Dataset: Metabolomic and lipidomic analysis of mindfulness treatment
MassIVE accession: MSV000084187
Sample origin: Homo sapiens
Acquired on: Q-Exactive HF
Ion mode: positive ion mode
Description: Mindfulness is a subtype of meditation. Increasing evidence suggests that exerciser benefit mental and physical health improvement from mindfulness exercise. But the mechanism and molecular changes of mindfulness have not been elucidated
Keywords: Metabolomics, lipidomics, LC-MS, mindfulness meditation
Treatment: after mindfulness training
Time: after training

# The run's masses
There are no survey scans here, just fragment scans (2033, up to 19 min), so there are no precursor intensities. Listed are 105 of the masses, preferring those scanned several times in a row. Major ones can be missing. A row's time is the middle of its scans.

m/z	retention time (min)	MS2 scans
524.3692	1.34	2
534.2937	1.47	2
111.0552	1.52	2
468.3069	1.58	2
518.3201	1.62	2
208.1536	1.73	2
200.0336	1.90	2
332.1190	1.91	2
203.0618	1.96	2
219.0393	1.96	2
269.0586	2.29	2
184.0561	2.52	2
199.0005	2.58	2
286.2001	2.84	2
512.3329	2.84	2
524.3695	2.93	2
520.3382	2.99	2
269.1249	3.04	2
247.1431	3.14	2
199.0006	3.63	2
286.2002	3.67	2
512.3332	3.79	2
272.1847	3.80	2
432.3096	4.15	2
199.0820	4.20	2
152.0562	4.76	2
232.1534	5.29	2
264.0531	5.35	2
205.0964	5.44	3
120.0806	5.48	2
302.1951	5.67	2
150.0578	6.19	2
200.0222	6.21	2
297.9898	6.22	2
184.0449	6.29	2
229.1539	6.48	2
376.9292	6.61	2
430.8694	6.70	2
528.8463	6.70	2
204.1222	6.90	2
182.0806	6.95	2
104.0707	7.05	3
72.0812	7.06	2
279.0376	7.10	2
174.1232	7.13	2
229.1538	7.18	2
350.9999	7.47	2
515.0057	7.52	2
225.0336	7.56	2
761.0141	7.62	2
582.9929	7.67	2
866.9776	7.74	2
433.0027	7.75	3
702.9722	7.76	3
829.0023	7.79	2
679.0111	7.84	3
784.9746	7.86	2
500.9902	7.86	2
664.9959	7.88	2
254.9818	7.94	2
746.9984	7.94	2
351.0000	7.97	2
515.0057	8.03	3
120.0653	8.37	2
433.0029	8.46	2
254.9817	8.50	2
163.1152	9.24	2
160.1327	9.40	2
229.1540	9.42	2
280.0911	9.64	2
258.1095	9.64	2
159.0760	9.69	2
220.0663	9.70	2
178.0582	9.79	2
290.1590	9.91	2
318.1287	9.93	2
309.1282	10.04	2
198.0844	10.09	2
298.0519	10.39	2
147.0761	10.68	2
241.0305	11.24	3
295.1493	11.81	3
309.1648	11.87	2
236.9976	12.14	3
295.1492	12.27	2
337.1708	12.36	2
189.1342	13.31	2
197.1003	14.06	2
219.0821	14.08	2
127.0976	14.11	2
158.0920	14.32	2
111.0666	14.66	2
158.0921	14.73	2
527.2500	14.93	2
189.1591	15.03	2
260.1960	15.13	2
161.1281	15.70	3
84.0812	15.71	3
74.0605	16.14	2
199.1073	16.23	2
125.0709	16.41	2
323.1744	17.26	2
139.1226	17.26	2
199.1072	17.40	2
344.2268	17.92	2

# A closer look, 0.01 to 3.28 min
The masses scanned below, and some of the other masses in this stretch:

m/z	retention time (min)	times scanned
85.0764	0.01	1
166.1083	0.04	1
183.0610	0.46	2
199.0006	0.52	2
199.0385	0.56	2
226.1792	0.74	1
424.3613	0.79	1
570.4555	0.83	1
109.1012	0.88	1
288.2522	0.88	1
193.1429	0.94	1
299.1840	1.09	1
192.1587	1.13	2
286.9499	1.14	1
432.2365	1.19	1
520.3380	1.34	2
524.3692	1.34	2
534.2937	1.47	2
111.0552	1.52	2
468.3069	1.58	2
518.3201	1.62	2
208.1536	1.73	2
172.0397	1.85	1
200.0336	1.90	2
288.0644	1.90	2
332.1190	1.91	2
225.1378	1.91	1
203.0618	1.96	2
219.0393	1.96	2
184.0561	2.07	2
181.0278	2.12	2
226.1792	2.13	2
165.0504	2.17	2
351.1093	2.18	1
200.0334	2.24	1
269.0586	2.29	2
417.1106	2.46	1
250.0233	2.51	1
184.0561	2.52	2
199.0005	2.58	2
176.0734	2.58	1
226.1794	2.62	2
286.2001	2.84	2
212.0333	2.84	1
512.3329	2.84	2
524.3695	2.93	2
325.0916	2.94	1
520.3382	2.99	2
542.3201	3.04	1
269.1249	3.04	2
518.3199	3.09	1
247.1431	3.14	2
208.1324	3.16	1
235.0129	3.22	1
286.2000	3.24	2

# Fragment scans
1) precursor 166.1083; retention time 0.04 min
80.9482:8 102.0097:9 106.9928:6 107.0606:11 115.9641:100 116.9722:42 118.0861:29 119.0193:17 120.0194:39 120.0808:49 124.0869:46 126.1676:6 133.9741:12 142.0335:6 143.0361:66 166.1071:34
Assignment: Low-mass fragments fit 124.0869 C6H10N3+, 120.0808 C8H10N+, 118.0861 C5H12NO2+, 107.0606 C6H7N2+. Commonly read as 120.0808 (phenylalanine immonium), though other structures fit.

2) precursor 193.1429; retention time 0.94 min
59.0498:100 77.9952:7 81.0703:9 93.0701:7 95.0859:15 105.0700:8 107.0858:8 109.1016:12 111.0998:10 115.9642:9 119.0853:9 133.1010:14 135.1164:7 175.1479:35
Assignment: Best ion formula, uncertain: C9H21O4+. The call may need more than this one scan.
Candidates for C9H20O4 [M+H]+, with the chance of each: 6% 3-[3-(3-hydroxypropoxy)propoxy]propan-1-ol, OCCCOCCCOCCCO; 5% 2-[2-(2-hydroxypropoxy)propoxy]propan-1-ol, CC(O)COC(C)COC(C)CO; 89% none of these
Assigned peaks: 59.0498 C3H7O+; 81.0703 C6H9+; 93.0701 C7H9+; 95.0859 C7H11+; 105.0700 C8H9+; 107.0858 C8H11+; 109.1016 C8H13+

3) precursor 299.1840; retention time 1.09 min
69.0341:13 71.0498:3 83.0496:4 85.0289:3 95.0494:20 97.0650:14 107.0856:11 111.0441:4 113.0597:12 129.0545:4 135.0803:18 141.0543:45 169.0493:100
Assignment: C16H27O5+; most likely C16H26O5 as [M+H]+. No structure assigned.
Assigned peaks: 69.0341 C4H5O+; 95.0494 C6H7O+; 97.0650 C6H9O+; 107.0856 C8H11+; 113.0597 C6H9O2+; 135.0803 C9H11O+; 141.0543 C7H9O3+; 169.0493 C8H9O4+

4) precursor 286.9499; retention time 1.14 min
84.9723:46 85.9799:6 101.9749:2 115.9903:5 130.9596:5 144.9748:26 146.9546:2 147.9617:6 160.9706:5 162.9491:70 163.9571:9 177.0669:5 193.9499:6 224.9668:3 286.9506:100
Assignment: Reads as inorganic or metal-containing ion.

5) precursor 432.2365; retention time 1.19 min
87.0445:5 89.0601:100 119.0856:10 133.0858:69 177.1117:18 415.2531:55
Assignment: Low-mass fragments fit 119.0856 C9H11+, 89.0601 C4H9O2+. Commonly read as 89.0601 (polyethylene glycol unit), though other structures fit.

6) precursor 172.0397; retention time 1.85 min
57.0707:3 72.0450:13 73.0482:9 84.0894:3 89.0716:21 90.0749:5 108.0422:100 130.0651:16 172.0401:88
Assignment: C5H11NNaO2S+; most likely C5H11NO2S as [M+Na]+. No structure assigned.
Assigned peaks: 72.0450 C3H6NO+ loss of C2H5NaOS; 108.0422 C4H7NNaO+ loss of CH4OS; 172.0401 precursor

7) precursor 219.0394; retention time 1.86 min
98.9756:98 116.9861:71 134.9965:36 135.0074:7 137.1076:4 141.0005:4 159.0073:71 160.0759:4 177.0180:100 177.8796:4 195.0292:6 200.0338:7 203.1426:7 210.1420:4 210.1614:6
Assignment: Probably not a sample metabolite as such: calcium adduct ion, CaC4H11N4O4+.

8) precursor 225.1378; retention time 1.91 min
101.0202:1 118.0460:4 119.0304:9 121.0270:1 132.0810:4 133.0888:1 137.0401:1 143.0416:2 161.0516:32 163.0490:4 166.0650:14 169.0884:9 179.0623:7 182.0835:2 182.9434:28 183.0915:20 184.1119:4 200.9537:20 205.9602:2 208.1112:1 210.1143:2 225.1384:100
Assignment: Composition C15H17N2+; not identified further. This scan alone may not settle the call.

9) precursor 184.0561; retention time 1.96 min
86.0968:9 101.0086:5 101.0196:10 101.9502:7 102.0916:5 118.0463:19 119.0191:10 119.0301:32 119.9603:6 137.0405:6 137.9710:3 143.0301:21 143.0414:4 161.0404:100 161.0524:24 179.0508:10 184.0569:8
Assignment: Unknown.

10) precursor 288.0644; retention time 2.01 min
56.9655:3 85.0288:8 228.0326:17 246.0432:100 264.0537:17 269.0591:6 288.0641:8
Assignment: Tentative formulas, best first: C10H14N3O5S+, score 0.68. If right, neutral C10H13N3O5S, [M+H]+. Under C10H14N3O5S+: assigned product ions: 246.0432 C9H12NO5S+, 228.0326 C9H10NO4S+, 85.0288 C4H5O2+.

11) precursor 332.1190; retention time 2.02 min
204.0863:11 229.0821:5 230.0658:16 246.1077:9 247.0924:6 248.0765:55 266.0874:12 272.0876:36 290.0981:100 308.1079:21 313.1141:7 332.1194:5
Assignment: Unknown.

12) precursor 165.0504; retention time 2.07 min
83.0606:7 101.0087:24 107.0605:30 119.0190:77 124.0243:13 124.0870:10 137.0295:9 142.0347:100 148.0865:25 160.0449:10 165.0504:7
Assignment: Probably not a sample metabolite as such: magnesium adduct ion, MgC6H9N2O2+.

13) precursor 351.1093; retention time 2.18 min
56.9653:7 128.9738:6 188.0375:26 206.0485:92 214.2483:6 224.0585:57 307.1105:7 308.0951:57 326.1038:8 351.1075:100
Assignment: Tentative formulas, best first: C21H16N2NaO2+, score 0.12.

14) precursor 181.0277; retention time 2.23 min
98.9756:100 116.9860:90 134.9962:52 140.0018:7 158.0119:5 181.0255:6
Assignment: Probably not a sample metabolite as such: calcium adduct ion, CaC6H9N2O2+.

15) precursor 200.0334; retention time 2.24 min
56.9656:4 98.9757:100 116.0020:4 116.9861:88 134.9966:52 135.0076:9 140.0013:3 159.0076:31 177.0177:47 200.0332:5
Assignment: Probably not a sample metabolite as such: calcium adduct ion, CaC5H10N3O3+.

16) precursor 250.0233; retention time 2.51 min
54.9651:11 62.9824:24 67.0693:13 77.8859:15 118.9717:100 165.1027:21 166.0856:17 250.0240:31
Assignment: Best ion formula, uncertain: C4H14NO7P2+.

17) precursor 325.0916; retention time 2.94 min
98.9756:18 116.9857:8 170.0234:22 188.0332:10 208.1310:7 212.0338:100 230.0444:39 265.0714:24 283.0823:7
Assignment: Reads as metal adduct ion.

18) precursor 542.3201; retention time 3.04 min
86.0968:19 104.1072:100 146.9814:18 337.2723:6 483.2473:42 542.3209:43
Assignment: C26H50NNaO7P+; most likely C26H50NO7P as [M+Na]+. No structure assigned. Likely class: Glycerophospholipids.
Assigned peaks: 86.0968 C5H12N+; 104.1072 C5H14NO+; 146.9814 C2H5NaO4P+; 337.2723 C19H38NaO3+; 483.2473 C23H41NaO7P+ loss of C3H9N; 542.3209 precursor

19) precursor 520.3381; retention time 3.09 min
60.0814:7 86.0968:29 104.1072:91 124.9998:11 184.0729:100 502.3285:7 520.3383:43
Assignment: Appears at about the same time as scan 18, and the two masses fit one molecule, C26H50NO7P, as [M+Na]+ there and [M+H]+ here. Fragments are those of a lysophosphatidylcholine. Mass fits LPC 18:2, C26H50NO7P, as [M+H]+. The chain is known only by its carbons and double bonds.
Assigned peaks: 60.0814 C3H10N+; 86.0968 C5H12N+; 104.1072 C5H14NO+; 124.9998 C2H6O4P+; 184.0729 C5H15NO4P+; 502.3285 C26H49NO6P+ loss of H2O; 520.3383 precursor

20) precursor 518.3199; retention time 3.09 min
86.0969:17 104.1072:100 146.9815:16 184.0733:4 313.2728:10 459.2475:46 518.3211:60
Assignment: [M+Na]+ of LPC 16:0, C24H50NO7P; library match, given at the level the spectrum supports. The spectrum gives chain length, not branching or attachment site. Compound class: lysophosphatidylcholine.
Assigned peaks: 86.0969 C5H12N+; 104.1072 C5H14NO+; 146.9815 C2H5NaO4P+; 313.2728 C19H37O3+; 459.2475 C21H41NaO7P+ loss of C3H9N; 518.3211 precursor

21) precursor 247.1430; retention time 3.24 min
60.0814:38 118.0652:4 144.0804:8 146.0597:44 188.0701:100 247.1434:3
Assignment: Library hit: Hypaphorine; C14H18N2O2; [M+H]+; C[N+](C)(C)C(Cc1c[nH]c2ccccc12)C(=O)[O-]. Isomers are not excluded. Belongs to Carboxylic acids and derivatives.
Assigned peaks: 60.0814 C3H10N+ protonated trimethylamine; 118.0652 C8H8N+ (piece *c1c[nH]c2ccccc12); 144.0804 C10H10N+; 146.0597 C9H8NO+; 188.0701 C11H10NO2+ loss of C3H9N; 247.1434 precursor

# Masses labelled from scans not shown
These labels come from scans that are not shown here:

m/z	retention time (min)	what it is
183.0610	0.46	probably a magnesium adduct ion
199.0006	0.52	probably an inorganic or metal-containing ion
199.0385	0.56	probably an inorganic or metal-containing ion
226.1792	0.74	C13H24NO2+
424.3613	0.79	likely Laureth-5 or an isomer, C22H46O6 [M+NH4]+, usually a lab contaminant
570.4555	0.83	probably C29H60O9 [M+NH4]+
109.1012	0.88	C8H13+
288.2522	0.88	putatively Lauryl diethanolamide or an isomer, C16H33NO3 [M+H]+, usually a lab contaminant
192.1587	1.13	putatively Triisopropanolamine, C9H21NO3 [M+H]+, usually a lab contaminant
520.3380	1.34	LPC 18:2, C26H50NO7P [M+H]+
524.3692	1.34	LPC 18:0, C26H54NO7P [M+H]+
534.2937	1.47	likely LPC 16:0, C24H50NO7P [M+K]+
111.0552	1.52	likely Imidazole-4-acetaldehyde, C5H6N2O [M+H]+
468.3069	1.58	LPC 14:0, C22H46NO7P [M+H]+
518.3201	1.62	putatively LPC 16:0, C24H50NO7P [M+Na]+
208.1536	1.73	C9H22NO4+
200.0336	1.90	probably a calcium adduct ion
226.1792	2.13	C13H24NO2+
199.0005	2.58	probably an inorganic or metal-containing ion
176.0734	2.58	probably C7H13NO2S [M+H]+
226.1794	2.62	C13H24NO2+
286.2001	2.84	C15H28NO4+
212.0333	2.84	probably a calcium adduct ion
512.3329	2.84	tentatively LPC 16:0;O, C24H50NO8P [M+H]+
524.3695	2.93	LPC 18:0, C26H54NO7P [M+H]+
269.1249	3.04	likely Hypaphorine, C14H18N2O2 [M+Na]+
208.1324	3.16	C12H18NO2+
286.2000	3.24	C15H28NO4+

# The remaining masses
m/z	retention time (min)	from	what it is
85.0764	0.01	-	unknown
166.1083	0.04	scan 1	unknown
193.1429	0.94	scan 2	tentatively C9H21O4+
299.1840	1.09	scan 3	probably C16H26O5 [M+H]+
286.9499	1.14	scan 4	probably an inorganic or metal-containing ion
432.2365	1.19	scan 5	unknown
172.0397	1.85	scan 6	probably C5H11NO2S [M+Na]+
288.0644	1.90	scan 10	unknown
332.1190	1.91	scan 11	unknown
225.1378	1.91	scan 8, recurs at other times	probably C15H17N2+ (perhaps background, or a peak's tail)
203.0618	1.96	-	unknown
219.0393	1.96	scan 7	probably a calcium adduct ion
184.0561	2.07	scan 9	unknown
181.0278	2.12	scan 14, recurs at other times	probably a calcium adduct ion (perhaps background, or a peak's tail)
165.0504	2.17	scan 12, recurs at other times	probably a magnesium adduct ion (perhaps background, or a peak's tail)
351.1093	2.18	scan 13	unknown
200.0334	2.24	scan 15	probably a calcium adduct ion
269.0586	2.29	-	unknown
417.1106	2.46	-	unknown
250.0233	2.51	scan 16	tentatively C4H14NO7P2+
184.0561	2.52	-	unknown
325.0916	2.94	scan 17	probably a metal adduct ion
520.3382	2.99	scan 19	LPC 18:2, C26H50NO7P [M+H]+
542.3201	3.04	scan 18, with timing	probably [M+Na]+ of the molecule that gives 520.3382 (LPC 18:2)
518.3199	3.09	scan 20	putatively LPC 16:0, C24H50NO7P [M+Na]+
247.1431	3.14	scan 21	putatively Hypaphorine, C14H18N2O2 [M+H]+
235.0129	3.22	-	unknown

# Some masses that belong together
- At 2.99 min, 2 masses probably come from one molecule, LPC 18:2 (C26H50NO7P): 520.3382 [M+H]+ and 542.3201 [M+Na]+.